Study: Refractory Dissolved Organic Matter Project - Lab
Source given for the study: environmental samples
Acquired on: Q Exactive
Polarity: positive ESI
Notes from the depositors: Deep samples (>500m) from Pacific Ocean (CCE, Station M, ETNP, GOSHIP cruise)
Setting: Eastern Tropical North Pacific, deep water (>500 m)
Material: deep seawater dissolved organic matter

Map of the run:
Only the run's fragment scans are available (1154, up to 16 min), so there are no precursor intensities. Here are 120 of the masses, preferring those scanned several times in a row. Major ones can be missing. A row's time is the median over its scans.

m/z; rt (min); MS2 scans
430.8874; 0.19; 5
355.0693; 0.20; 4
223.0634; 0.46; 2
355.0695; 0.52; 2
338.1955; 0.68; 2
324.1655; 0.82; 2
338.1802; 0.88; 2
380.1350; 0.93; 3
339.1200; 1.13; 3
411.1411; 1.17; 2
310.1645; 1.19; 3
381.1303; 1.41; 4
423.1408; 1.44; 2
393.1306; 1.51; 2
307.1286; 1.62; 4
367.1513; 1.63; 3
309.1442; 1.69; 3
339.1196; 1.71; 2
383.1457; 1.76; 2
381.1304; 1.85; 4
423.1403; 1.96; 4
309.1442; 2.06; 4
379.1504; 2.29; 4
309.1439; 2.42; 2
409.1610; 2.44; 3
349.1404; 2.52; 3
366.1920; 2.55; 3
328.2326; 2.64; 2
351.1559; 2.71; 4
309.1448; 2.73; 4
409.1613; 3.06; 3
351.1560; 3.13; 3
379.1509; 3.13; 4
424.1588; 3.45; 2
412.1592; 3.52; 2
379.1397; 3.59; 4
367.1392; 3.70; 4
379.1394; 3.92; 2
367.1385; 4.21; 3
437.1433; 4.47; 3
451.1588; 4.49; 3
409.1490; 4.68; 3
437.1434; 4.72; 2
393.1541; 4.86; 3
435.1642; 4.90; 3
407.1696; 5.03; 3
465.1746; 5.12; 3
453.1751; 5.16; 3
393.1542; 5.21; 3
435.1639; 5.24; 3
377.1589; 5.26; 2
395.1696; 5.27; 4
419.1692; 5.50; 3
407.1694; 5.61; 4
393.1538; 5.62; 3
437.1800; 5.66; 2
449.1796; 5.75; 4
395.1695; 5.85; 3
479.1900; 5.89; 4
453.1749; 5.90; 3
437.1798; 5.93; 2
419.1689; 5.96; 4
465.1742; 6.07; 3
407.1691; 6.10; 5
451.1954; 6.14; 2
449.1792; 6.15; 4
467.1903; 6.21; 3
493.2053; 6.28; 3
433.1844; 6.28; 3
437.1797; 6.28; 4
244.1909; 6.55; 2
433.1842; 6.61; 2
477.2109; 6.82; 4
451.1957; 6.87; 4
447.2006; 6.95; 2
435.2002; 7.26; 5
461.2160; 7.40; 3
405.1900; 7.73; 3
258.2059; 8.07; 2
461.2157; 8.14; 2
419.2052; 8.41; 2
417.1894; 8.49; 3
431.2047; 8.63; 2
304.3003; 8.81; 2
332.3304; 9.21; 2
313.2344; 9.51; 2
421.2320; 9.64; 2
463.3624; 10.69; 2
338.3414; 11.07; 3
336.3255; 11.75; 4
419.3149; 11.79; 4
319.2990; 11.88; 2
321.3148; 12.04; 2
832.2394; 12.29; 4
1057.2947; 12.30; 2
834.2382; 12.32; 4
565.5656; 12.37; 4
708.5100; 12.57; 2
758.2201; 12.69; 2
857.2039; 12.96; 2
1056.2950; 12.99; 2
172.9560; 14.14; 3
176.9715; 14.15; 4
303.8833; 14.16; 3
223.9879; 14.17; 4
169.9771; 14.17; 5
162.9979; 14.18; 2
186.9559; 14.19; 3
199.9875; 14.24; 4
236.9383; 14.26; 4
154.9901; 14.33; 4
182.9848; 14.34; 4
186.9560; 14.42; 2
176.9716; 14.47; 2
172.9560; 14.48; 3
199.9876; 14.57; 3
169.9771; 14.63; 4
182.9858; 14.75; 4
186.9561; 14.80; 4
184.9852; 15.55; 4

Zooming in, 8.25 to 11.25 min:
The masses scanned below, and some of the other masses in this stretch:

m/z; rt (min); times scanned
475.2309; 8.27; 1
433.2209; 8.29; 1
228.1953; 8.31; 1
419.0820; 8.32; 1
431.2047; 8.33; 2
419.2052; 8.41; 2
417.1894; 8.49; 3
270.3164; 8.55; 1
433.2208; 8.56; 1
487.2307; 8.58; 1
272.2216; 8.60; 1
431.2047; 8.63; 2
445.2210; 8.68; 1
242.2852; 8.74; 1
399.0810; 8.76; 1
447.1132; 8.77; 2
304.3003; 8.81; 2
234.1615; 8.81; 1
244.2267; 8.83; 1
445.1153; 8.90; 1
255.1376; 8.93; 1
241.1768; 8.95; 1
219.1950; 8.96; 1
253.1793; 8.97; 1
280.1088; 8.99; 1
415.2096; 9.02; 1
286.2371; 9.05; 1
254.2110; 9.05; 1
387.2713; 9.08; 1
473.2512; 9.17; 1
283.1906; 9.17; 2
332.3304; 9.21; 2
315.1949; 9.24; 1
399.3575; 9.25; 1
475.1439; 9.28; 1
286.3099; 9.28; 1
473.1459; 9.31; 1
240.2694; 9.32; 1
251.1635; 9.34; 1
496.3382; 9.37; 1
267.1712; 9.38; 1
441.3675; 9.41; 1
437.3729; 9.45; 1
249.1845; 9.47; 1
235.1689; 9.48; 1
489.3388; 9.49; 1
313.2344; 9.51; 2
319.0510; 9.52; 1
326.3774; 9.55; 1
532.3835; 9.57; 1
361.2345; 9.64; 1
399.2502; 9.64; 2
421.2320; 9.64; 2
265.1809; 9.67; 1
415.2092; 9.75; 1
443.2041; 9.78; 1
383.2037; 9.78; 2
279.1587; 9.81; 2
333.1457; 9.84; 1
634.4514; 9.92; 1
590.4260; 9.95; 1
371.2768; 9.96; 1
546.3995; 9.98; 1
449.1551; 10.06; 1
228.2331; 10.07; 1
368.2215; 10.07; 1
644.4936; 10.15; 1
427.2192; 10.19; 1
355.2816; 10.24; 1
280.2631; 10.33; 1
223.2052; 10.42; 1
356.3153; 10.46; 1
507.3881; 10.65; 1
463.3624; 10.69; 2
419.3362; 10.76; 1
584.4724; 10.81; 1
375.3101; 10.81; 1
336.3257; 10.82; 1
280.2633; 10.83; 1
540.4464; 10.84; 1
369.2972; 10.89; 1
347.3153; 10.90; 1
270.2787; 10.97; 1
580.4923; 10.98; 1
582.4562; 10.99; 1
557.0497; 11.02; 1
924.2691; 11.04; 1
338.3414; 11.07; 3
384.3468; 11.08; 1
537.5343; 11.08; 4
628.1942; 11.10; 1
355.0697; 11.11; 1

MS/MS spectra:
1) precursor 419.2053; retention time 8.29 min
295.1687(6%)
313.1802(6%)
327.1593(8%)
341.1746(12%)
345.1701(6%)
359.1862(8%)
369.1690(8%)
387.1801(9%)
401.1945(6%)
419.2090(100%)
Ion formula probably C23H31O7+.
Fragment ions:
295.1687: C20H23O2+ (C3H8O5 lost)
341.1746: C21H25O4+ (C2H6O3 lost)
369.1690: C22H25O5+
387.1801: C22H27O6+ (CH4O lost)
401.1945: C23H29O6+ (H2O lost)
419.2090: precursor

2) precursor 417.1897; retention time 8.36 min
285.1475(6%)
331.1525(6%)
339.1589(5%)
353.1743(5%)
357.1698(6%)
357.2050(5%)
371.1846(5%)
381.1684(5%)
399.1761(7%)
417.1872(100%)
Mass differences fit 2 H2O to 381.1684, CH2O2 to 371.1846, C5H8O4 to 285.1475. Formula: undetermined. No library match.

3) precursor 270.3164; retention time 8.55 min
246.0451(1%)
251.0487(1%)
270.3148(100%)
Ion formula probably C18H40N+. This scan alone may not settle the call.

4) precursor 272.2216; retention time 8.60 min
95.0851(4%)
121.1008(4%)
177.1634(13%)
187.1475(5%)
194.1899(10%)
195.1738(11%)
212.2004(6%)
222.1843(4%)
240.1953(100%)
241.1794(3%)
Ion C15H30NO3+, likely [M+H]+ of C15H29NO3; structure open.
Fragment ions:
177.1634: C13H21+
187.1475: C14H19+
194.1899: C13H24N+ (C2H6O3 lost)
195.1738: C13H23O+ (C2H7NO2 lost)
212.2004: C13H26NO+ (C2H4O2 lost)
240.1953: C14H26NO2+ (CH4O lost)

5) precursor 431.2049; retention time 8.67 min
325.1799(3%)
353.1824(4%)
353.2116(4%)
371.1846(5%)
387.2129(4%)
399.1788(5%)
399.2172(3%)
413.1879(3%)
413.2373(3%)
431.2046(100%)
Ion formula probably C24H31O7+. This scan alone may not settle the call.
Fragment ions:
371.1846: C22H27O5+ (C2H4O2 lost)
399.1788: C23H27O6+ (CH4O lost)
431.2046: precursor

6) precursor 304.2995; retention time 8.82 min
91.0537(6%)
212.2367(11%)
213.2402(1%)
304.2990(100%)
Benzododecinium, CCCCCCCCCCCC[N+](C)(C)Cc1ccccc1 or a close isomer (C21H38N, [M]+).
Fragment ions:
91.0537: C7H7+
212.2367: C14H30N+ (C7H8 lost)
304.2990: precursor

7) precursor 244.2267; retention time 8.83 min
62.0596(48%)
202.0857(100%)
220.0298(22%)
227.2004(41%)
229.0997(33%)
Fragments are those of a N-acylethanolamine. Mass fits NAE 12:0, C14H29NO2, as [M+H]+.
Fragment ions:
62.0596: C2H8NO+ (C12H22O lost)
227.2004: C14H27O2+ (NH3 lost)

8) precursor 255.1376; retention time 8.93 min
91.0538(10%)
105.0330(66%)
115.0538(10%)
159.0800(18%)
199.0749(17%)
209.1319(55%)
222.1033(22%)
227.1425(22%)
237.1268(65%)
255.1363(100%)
Ion formula C17H19O2+; adduct and structure open.
Fragment ions:
91.0538: C7H7+ (C10H12O2 lost)
105.0330: C7H5O+ (C10H14O lost)
115.0538: C9H7+ (C8H12O2 lost)
159.0800: C11H11O+ (C6H8O lost)
199.0749: C13H11O2+ (C4H8 lost)
209.1319: C16H17+ (CH2O2 lost)
222.1033: C16H14O+•
227.1425: C16H19O+ (CO lost)
237.1268: C17H17O+ (H2O lost)
255.1363: precursor

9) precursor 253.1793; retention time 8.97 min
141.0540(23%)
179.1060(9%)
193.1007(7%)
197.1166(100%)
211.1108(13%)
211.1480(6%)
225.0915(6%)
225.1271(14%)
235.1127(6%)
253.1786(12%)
Ion C15H25O3+, likely [M+H]+ of C15H24O3; structure open.
Fragment ions:
141.0540: C7H9O3+ (C8H16 lost)
179.1060: C11H15O2+ (C4H10O lost)
197.1166: C11H17O3+ (C4H8 lost)
253.1786: precursor

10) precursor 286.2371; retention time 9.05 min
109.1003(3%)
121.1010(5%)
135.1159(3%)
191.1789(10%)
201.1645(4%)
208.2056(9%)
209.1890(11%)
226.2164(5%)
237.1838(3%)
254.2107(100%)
Ion C16H32NO3+, likely [M+H]+ of C16H31NO3; structure open.
Fragment ions:
121.1010: C9H13+
191.1789: C14H23+
208.2056: C14H26N+ (C2H6O3 lost)
209.1890: C14H25O+ (C2H7NO2 lost)
226.2164: C14H28NO+ (C2H4O2 lost)
254.2107: C15H28NO2+ (CH4O lost)

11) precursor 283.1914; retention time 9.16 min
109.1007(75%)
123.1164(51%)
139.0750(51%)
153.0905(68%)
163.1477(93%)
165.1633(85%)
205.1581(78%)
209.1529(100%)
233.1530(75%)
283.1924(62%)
Ion formula probably C16H27O4+.
Fragment ions:
109.1007: C8H13+ (C8H14O4 lost)
123.1164: C9H15+ (C7H12O4 lost)
139.0750: C8H11O2+ (C8H16O2 lost)
153.0905: C9H13O2+ (C7H14O2 lost)
163.1477: C12H19+ (C4H8O4 lost)
165.1633: C12H21+ (C4H6O4 lost)
205.1581: C14H21O+ (C2H6O3 lost)
209.1529: C13H21O2+ (C3H6O2 lost)
233.1530: C15H21O2+
283.1924: precursor

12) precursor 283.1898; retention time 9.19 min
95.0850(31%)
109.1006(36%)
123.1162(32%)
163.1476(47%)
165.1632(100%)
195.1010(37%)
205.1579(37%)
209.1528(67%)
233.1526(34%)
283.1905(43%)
Ion C16H27O4+, likely [M+H]+ of C16H26O4; structure open.
Fragment ions:
95.0850: C7H11+ (C9H16O4 lost)
109.1006: C8H13+ (C8H14O4 lost)
123.1162: C9H15+ (C7H12O4 lost)
163.1476: C12H19+ (C4H8O4 lost)
165.1632: C12H21+ (C4H6O4 lost)
195.1010: C11H15O3+ (C5H12O lost)
205.1579: C14H21O+ (C2H6O3 lost)
209.1528: C13H21O2+ (C3H6O2 lost)
233.1526: C15H21O2+
283.1905: precursor

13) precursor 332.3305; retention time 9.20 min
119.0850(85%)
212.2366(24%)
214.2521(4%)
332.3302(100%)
Ion formula C23H42N+; adduct and structure open. Class: Benzene and substituted derivatives.
Fragment ions:
119.0850: C9H11+
212.2366: C14H30N+ (C9H12 lost)
214.2521: C14H32N+ (C9H10 lost)
332.3302: precursor

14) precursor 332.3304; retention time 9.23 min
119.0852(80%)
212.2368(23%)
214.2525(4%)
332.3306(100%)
Ion formula C23H42N+; adduct and structure open.
Fragment ions:
119.0852: C9H11+
212.2368: C14H30N+ (C9H12 lost)
214.2525: C14H32N+ (C9H10 lost)
332.3306: precursor

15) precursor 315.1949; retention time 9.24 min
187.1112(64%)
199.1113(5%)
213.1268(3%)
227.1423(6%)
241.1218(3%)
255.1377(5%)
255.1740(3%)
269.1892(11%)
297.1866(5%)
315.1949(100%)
[M+H]+ of C20H26O3. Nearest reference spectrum 1,4a-dimethyl-9-oxo-7-propan-2-yl-3,4,10,10a-tetrahydro-2H-phenanthrene-1-carboxylic acid, CC(C)c1ccc2c(c1)C(=O)CC1C(C)(C(=O)O)CCCC21C; the fit is partial, so an isomer is as likely.
Fragment ions:
187.1112: C13H15O+ (C7H12O2 lost)
199.1113: C14H15O+ (C6H12O2 lost)
213.1268: C15H17O+ (C5H10O2 lost)
227.1423: C16H19O+ (C4H8O2 lost)
269.1892: C19H25O+ (CH2O2 lost)
315.1949: precursor

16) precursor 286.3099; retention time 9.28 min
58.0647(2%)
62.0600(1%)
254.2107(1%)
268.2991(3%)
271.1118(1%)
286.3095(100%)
Ion C18H40NO+, likely [M+H]+ of C18H39NO; structure open.
Fragment ions:
58.0647: C3H8N+
62.0600: C2H8NO+
268.2991: C18H38N+ (H2O lost)
286.3095: precursor

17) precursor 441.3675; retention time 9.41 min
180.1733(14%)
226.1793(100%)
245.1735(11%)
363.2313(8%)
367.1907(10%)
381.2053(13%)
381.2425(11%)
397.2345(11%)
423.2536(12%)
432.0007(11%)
Ranked ion formulas (unconfirmed): C25H49N2O4+, score 0.43. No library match.

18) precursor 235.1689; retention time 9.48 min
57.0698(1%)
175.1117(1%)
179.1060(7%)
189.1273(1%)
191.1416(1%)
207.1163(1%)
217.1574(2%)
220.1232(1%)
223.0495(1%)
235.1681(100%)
Ion formula C15H23O2+; adduct and structure open.
Fragment ions:
57.0698: C4H9+ (C11H14O2 lost)
175.1117: C12H15O+ (C3H8O lost)
179.1060: C11H15O2+ (C4H8 lost)
189.1273: C13H17O+ (C2H6O lost)
191.1416: C13H19O+ (C2H4O lost)
217.1574: C15H21O+ (H2O lost)
235.1681: precursor

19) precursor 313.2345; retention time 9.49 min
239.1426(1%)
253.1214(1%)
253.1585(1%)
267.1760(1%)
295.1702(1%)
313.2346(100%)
Ion formula probably C16H34NaO4+. Another ion of the same compound would help confirm this.

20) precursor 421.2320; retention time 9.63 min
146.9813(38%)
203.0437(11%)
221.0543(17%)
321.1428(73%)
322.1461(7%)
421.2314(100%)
Ion C18H39NaO7P+, likely [M+Na]+ of C18H39O7P; structure open.
Fragment ions:
146.9813: C2H5NaO4P+
203.0437: C6H13NaO4P+
221.0543: C6H15NaO5P+
321.1428: C12H27NaO6P+ (C6H12O lost)
421.2314: precursor
Candidates for C18H39O7P [M+Na]+, with the chance of each:
0.17 Tri(butoxyethyl)phosphate, CCCCOCCOP(=O)(OCCOCCCC)OCCOCCCC
0.83 other

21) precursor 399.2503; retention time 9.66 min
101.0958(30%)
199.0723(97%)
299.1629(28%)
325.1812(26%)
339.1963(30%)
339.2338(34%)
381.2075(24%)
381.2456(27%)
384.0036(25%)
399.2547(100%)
Elutes with scan 20, and together they fit one molecule, C18H39O7P, as [M+Na]+ there and [M+H]+ here. Tentatively Tri(butoxyethyl)phosphate, CCCCOCCOP(=O)(OCCOCCCC)OCCOCCCC (C18H39O7P, [M+H]+).

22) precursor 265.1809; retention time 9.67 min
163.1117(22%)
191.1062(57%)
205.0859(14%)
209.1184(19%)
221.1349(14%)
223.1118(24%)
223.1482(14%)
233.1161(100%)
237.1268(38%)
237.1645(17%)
Mass differences fit C4H8 to 209.1184. Fragments with one fitting formula: 163.1117 C11H15O+. Formula: undetermined. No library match.

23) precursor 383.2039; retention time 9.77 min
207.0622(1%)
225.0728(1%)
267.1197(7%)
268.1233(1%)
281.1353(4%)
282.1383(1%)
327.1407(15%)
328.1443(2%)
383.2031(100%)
Likely Tributyl citrate, CCCCOC(=O)CC(O)(CC(=O)OCCCC)C(=O)OCCCC (C18H32O7, [M+Na]+). Class: Carboxylic acids and derivatives.
Fragment ions:
267.1197: C12H20NaO5+ (C6H12O2 lost)
281.1353: C13H22NaO5+ (C5H10O2 lost)
327.1407: C14H24NaO7+ (C4H8 lost)
383.2031: precursor
Candidates for C18H32O7 [M+Na]+, with the chance of each:
0.86 Tributyl citrate, CCCCOC(=O)CC(O)(CC(=O)OCCCC)C(=O)OCCCC
0.06 tris(2-methylpropyl) 2-hydroxypropane-1,2,3-tricarboxylate, CC(C)COC(=O)CC(O)(CC(=O)OCC(C)C)C(=O)OCC(C)C
0.08 other

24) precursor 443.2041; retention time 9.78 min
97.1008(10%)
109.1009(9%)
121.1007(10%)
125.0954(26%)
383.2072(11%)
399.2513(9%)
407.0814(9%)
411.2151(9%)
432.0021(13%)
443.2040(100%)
Fragments with one fitting formula: 125.0954 C8H13O+, 121.1007 C9H13+, 109.1009 C8H13+, 97.1008 C7H13+. Formula: undetermined. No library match.

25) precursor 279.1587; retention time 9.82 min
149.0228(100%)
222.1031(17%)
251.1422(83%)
Ion C16H23O4+, likely [M+H]+ of C16H22O4; structure open.

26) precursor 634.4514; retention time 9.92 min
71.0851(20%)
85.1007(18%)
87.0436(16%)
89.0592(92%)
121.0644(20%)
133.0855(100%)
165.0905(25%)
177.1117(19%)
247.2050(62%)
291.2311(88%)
Level 2: Nonoxynol-9 | C33H60O10 | [M+NH4]+ | CCCCCCCCCc1ccc(OCCOCCOCCOCCOCCOCCOCCOCCOCCO)cc1.
Fragment ions:
71.0851: C5H11+ (piece *CCCCC)
85.1007: C6H13+ (piece *CCCCCC)
87.0436: C4H7O2+
89.0592: C4H9O2+ (piece *CCOCCO)
121.0644: C8H9O+
133.0855: C6H13O3+ (piece *CCOCCOCCO)
165.0905: C10H13O2+
177.1117: C8H17O4+ (piece *CCOCCOCCOCCO)
247.2050: C17H27O+ (piece *CCOc1ccc(CCCCCCCCC)cc1)
291.2311: C19H31O2+ (piece *CCOCCOc1ccc(CCCCCCCCC)cc1)

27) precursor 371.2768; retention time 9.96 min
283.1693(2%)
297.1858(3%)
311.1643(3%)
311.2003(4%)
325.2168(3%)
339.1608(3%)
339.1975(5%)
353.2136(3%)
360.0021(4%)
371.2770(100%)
Ion formula C19H40NaO5+; adduct and structure open. Another ion of the same compound would help confirm this.

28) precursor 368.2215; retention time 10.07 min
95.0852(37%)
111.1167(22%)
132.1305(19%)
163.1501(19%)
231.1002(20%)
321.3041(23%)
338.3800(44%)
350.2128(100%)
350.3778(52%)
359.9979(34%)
Ion formula probably C23H30NO3+. This scan alone may not settle the call.

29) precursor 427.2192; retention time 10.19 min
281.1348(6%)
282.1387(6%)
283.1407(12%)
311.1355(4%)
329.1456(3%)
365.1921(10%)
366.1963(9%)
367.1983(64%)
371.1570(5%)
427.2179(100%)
Ion formula probably C22H32N2NaO5+.
Fragment ions:
281.1348: C13H22NaO5+ (C9H10N2 lost)
283.1407: C15H20N2NaO2+ (C7H12O3 lost)
311.1355: C16H20N2NaO3+ (C6H12O2 lost)
329.1456: C16H22N2NaO4+ (C6H10O lost)
367.1983: C20H28N2NaO3+ (C2H4O2 lost)
371.1570: C18H24N2NaO5+ (C4H8 lost)
427.2179: precursor

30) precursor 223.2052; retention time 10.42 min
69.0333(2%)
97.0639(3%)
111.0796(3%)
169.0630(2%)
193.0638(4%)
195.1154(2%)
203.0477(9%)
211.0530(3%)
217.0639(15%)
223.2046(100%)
Ion formula probably C15H27O+.

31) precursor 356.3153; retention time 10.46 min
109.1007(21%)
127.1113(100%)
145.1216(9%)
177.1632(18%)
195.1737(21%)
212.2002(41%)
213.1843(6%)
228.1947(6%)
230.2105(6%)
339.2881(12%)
Ion formula C21H42NO3+; adduct and structure open.
Fragment ions:
109.1007: C8H13+
127.1113: C8H15O+
145.1216: C8H17O2+
177.1632: C13H21+
195.1737: C13H23O+ (C8H19NO2 lost)
212.2002: C13H26NO+ (C8H16O2 lost)
213.1843: C13H25O2+ (C8H17NO lost)
228.1947: C13H26NO2+ (C8H16O lost)
230.2105: C13H28NO2+ (C8H14O lost)
339.2881: C21H39O3+ (NH3 lost)

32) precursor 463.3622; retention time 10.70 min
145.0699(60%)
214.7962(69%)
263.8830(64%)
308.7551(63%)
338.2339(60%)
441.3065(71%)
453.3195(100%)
Ion formula probably C25H51O7+. This scan alone may not settle the call.

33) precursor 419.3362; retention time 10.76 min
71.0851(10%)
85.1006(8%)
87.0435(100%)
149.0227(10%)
Ion C23H47O6+, likely [M+H]+ of C23H46O6; structure open.
Fragment ions:
71.0851: C5H11+
85.1006: C6H13+
87.0435: C4H7O2+
Candidates for C23H46O6 [M+H]+, with the chance of each:
0.26 2-[2-[2-(2-tridecoxyethoxy)ethoxy]ethoxy]ethyl acetate, CCCCCCCCCCCCCOCCOCCOCCOCCOC(C)=O
0.03 CCCCOCCOCCOCCOCCCC(=O)OCCC(C)CC(C)(C)C
0.71 other

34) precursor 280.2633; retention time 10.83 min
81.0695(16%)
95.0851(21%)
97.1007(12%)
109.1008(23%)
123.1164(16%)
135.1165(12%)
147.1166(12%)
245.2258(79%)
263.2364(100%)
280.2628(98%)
Ion formula C18H34NO+; adduct and structure open.
Fragment ions:
81.0695: C6H9+ (C12H25NO lost)
95.0851: C7H11+ (C11H23NO lost)
97.1007: C7H13+ (C11H21NO lost)
109.1008: C8H13+ (C10H21NO lost)
123.1164: C9H15+ (C9H19NO lost)
135.1165: C10H15+ (C8H19NO lost)
147.1166: C11H15+
245.2258: C18H29+ (H2O + NH3 lost)
263.2364: C18H31O+ (NH3 lost)
280.2628: precursor

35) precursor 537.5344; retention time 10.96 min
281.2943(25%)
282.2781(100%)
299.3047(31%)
[M+H]+ of C34H68N2O2; probably N-[2-(hexadecanoylamino)ethyl]hexadecanamide, CCCCCCCCCCCCCCCC(=O)NCCNC(=O)CCCCCCCCCCCCCCC or a near isomer. Class: Fatty Acyls.
Fragment ions:
281.2943: C18H37N2+
282.2781: C18H36NO+
299.3047: C18H39N2O+

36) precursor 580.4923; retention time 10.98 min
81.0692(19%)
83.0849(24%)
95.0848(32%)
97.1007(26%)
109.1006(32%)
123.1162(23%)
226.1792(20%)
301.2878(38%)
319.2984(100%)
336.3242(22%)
Ion formula probably C35H66NO5+.
Fragment ions:
81.0692: C6H9+
83.0849: C6H11+
95.0848: C7H11+
97.1007: C7H13+
109.1006: C8H13+
123.1162: C9H15+
226.1792: C13H24NO2+
301.2878: C22H37+
319.2984: C22H39O+
336.3242: C22H42NO+

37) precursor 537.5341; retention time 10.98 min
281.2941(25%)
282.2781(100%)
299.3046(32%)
[M+H]+ of C34H68N2O2; probably N-[2-(hexadecanoylamino)ethyl]hexadecanamide, CCCCCCCCCCCCCCCC(=O)NCCNC(=O)CCCCCCCCCCCCCCC or a near isomer.
Fragment ions:
281.2941: C18H37N2+
282.2781: C18H36NO+
299.3046: C18H39N2O+

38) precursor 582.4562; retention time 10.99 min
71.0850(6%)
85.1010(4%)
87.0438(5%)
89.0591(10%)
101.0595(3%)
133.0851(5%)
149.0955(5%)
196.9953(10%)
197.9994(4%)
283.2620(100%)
[M+NH4]+ of C30H60O9; a weak lead is CCCCCCCCCCCCCCCC(=O)OCCOCCOCCOCCOCCOCCOCCO or something close to it.
Fragment ions:
71.0850: C5H11+
85.1010: C6H13+
87.0438: C4H7O2+
89.0591: C4H9O2+
133.0851: C6H13O3+
149.0955: C10H13O+
283.2620: C18H35O2+

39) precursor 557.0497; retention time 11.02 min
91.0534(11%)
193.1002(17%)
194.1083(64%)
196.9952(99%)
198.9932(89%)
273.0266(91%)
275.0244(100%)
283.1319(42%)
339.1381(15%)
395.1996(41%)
Fragments with one fitting formula: 91.0534 C7H7+. Formula: undetermined. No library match.

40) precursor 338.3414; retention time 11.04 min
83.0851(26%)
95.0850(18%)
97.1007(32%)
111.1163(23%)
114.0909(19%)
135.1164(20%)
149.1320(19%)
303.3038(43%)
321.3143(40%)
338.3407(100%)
Ion formula C22H44NO+; adduct and structure open.
Fragment ions:
83.0851: C6H11+
95.0850: C7H11+
97.1007: C7H13+
111.1163: C8H15+
114.0909: C6H12NO+
135.1164: C10H15+
149.1320: C11H17+
303.3038: C22H39+ (H2O + NH3 lost)
321.3143: C22H41O+ (NH3 lost)
338.3407: precursor

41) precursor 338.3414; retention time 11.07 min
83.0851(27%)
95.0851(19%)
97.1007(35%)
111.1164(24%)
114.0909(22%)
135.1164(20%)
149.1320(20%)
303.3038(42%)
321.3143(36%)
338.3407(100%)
Ion formula C22H44NO+; adduct and structure open.
Fragment ions:
83.0851: C6H11+
95.0851: C7H11+
97.1007: C7H13+
111.1164: C8H15+
114.0909: C6H12NO+
135.1164: C10H15+
149.1320: C11H17+
303.3038: C22H39+ (H2O + NH3 lost)
321.3143: C22H41O+ (NH3 lost)
338.3407: precursor

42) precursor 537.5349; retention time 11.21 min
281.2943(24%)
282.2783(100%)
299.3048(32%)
[M+H]+ of C34H68N2O2; probably N-[2-(hexadecanoylamino)ethyl]hexadecanamide, CCCCCCCCCCCCCCCC(=O)NCCNC(=O)CCCCCCCCCCCCCCC or a near isomer.
Fragment ions:
281.2943: C18H37N2+
282.2783: C18H36NO+
299.3048: C18H39N2O+

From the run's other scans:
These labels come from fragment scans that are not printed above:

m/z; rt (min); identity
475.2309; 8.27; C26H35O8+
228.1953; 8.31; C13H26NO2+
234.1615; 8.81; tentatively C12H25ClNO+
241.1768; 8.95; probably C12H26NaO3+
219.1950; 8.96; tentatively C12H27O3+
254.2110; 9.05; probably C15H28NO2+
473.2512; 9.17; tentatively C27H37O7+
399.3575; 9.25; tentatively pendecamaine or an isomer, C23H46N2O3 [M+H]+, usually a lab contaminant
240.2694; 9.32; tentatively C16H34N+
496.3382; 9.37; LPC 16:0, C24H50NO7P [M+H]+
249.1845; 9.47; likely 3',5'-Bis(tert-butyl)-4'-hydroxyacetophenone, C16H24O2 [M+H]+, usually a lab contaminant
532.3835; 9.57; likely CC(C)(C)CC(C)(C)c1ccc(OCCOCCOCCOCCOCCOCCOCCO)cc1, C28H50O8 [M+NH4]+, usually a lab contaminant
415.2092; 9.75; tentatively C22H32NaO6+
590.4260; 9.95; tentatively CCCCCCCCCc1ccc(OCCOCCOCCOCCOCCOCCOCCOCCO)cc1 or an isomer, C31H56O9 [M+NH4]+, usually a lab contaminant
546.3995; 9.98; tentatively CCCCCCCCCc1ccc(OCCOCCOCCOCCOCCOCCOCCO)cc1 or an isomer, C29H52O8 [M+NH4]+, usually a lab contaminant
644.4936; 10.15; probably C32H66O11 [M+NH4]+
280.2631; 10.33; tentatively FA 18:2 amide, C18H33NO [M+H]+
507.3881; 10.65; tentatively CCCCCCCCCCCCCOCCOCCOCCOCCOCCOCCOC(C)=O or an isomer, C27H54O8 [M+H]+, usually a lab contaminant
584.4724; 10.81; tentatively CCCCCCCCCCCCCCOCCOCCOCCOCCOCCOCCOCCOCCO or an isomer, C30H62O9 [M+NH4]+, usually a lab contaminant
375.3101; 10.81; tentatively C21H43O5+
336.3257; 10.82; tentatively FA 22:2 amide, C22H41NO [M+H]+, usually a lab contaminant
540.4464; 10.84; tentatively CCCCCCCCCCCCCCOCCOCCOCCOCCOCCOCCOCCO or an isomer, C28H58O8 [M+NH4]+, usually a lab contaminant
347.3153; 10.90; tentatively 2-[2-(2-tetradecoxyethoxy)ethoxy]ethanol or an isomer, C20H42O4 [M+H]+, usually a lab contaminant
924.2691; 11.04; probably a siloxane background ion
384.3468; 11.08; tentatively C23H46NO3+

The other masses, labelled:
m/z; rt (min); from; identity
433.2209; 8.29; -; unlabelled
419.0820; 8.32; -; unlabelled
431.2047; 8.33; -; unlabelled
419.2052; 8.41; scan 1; tentatively C23H31O7+
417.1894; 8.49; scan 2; unlabelled
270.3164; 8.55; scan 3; tentatively C18H40N+
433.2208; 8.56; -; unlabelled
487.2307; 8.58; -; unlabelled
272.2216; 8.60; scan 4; probably C15H29NO3 [M+H]+
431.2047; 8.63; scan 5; tentatively C24H31O7+
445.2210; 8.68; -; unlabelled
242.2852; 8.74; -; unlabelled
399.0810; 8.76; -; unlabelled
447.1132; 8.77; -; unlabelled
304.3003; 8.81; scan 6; Benzododecinium or an isomer, C21H38N [M]+, usually a lab contaminant
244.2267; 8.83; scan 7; NAE 12:0, C14H29NO2 [M+H]+
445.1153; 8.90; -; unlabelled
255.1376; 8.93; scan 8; C17H19O2+
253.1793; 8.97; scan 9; probably C15H24O3 [M+H]+
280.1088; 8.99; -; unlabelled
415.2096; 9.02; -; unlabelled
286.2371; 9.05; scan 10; probably C16H31NO3 [M+H]+
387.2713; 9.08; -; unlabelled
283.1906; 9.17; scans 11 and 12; probably C16H26O4 [M+H]+
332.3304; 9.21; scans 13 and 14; C23H42N+
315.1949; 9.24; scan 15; tentatively 1,4a-dimethyl-9-oxo-7-propan-2-yl-3,4,10,10a-tetrahydro-2H-phenanthrene-1-carboxylic acid or an isomer, C20H26O3 [M+H]+
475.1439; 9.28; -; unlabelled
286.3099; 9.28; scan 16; probably C18H39NO [M+H]+
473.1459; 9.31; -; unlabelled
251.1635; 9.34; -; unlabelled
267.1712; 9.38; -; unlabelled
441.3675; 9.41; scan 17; unlabelled
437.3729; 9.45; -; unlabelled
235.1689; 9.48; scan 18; C15H23O2+
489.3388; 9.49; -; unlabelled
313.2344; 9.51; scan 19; tentatively C16H34NaO4+
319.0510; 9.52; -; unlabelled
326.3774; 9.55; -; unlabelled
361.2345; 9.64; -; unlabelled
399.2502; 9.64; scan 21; tentatively Tri(butoxyethyl)phosphate, C18H39O7P [M+H]+, usually a lab contaminant
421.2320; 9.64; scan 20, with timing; probably [M+Na]+ of the molecule that gives 399.2502 (tentatively Tri(butoxyethyl)phosphate), usually a lab contaminant
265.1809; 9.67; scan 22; unlabelled
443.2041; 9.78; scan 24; unlabelled
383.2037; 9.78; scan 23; likely Tributyl citrate, C18H32O7 [M+Na]+, usually a lab contaminant
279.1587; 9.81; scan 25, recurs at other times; probably C16H22O4 [M+H]+ (perhaps background, or a peak's tail)
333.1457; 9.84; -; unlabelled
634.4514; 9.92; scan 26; putatively Nonoxynol-9, C33H60O10 [M+NH4]+, usually a lab contaminant
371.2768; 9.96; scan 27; probably C19H40NaO5+
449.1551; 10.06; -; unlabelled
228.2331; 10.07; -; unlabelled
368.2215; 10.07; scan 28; tentatively C23H30NO3+
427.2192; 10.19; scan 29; tentatively C22H32N2NaO5+
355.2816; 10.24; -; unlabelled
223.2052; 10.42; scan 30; tentatively C15H27O+
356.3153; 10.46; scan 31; C21H42NO3+
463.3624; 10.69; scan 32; tentatively C25H51O7+
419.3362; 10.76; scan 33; probably C23H46O6 [M+H]+
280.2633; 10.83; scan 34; C18H34NO+
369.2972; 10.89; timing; probably [M+Na]+ of the molecule that gives 347.3153 (tentatively 2-[2-(2-tetradecoxyethoxy)ethoxy]ethanol or an isomer), usually a lab contaminant
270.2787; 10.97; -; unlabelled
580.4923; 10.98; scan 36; tentatively C35H66NO5+
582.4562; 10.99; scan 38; tentatively CCCCCCCCCCCCCCCC(=O)OCCOCCOCCOCCOCCOCCOCCO or an isomer, C30H60O9 [M+NH4]+, usually a lab contaminant
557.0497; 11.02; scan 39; unlabelled
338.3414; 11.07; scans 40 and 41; C22H44NO+
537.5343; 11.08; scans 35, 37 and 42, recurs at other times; likely N-[2-(hexadecanoylamino)ethyl]hexadecanamide or an isomer, C34H68N2O2 [M+H]+, usually a lab contaminant (perhaps background, or a peak's tail)
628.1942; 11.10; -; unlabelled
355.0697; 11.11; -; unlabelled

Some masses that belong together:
- At 9.64 min, 2 masses probably come from one molecule, tentatively Tri(butoxyethyl)phosphate (C18H39O7P), usually a lab contaminant: 399.2502 [M+H]+ and 421.2320 [M+Na]+.
- At 10.90 min, 2 masses probably come from one molecule, tentatively 2-[2-(2-tetradecoxyethoxy)ethoxy]ethanol or an isomer (C20H42O4), usually a lab contaminant: 347.3153 [M+H]+ and 369.2972 [M+Na]+.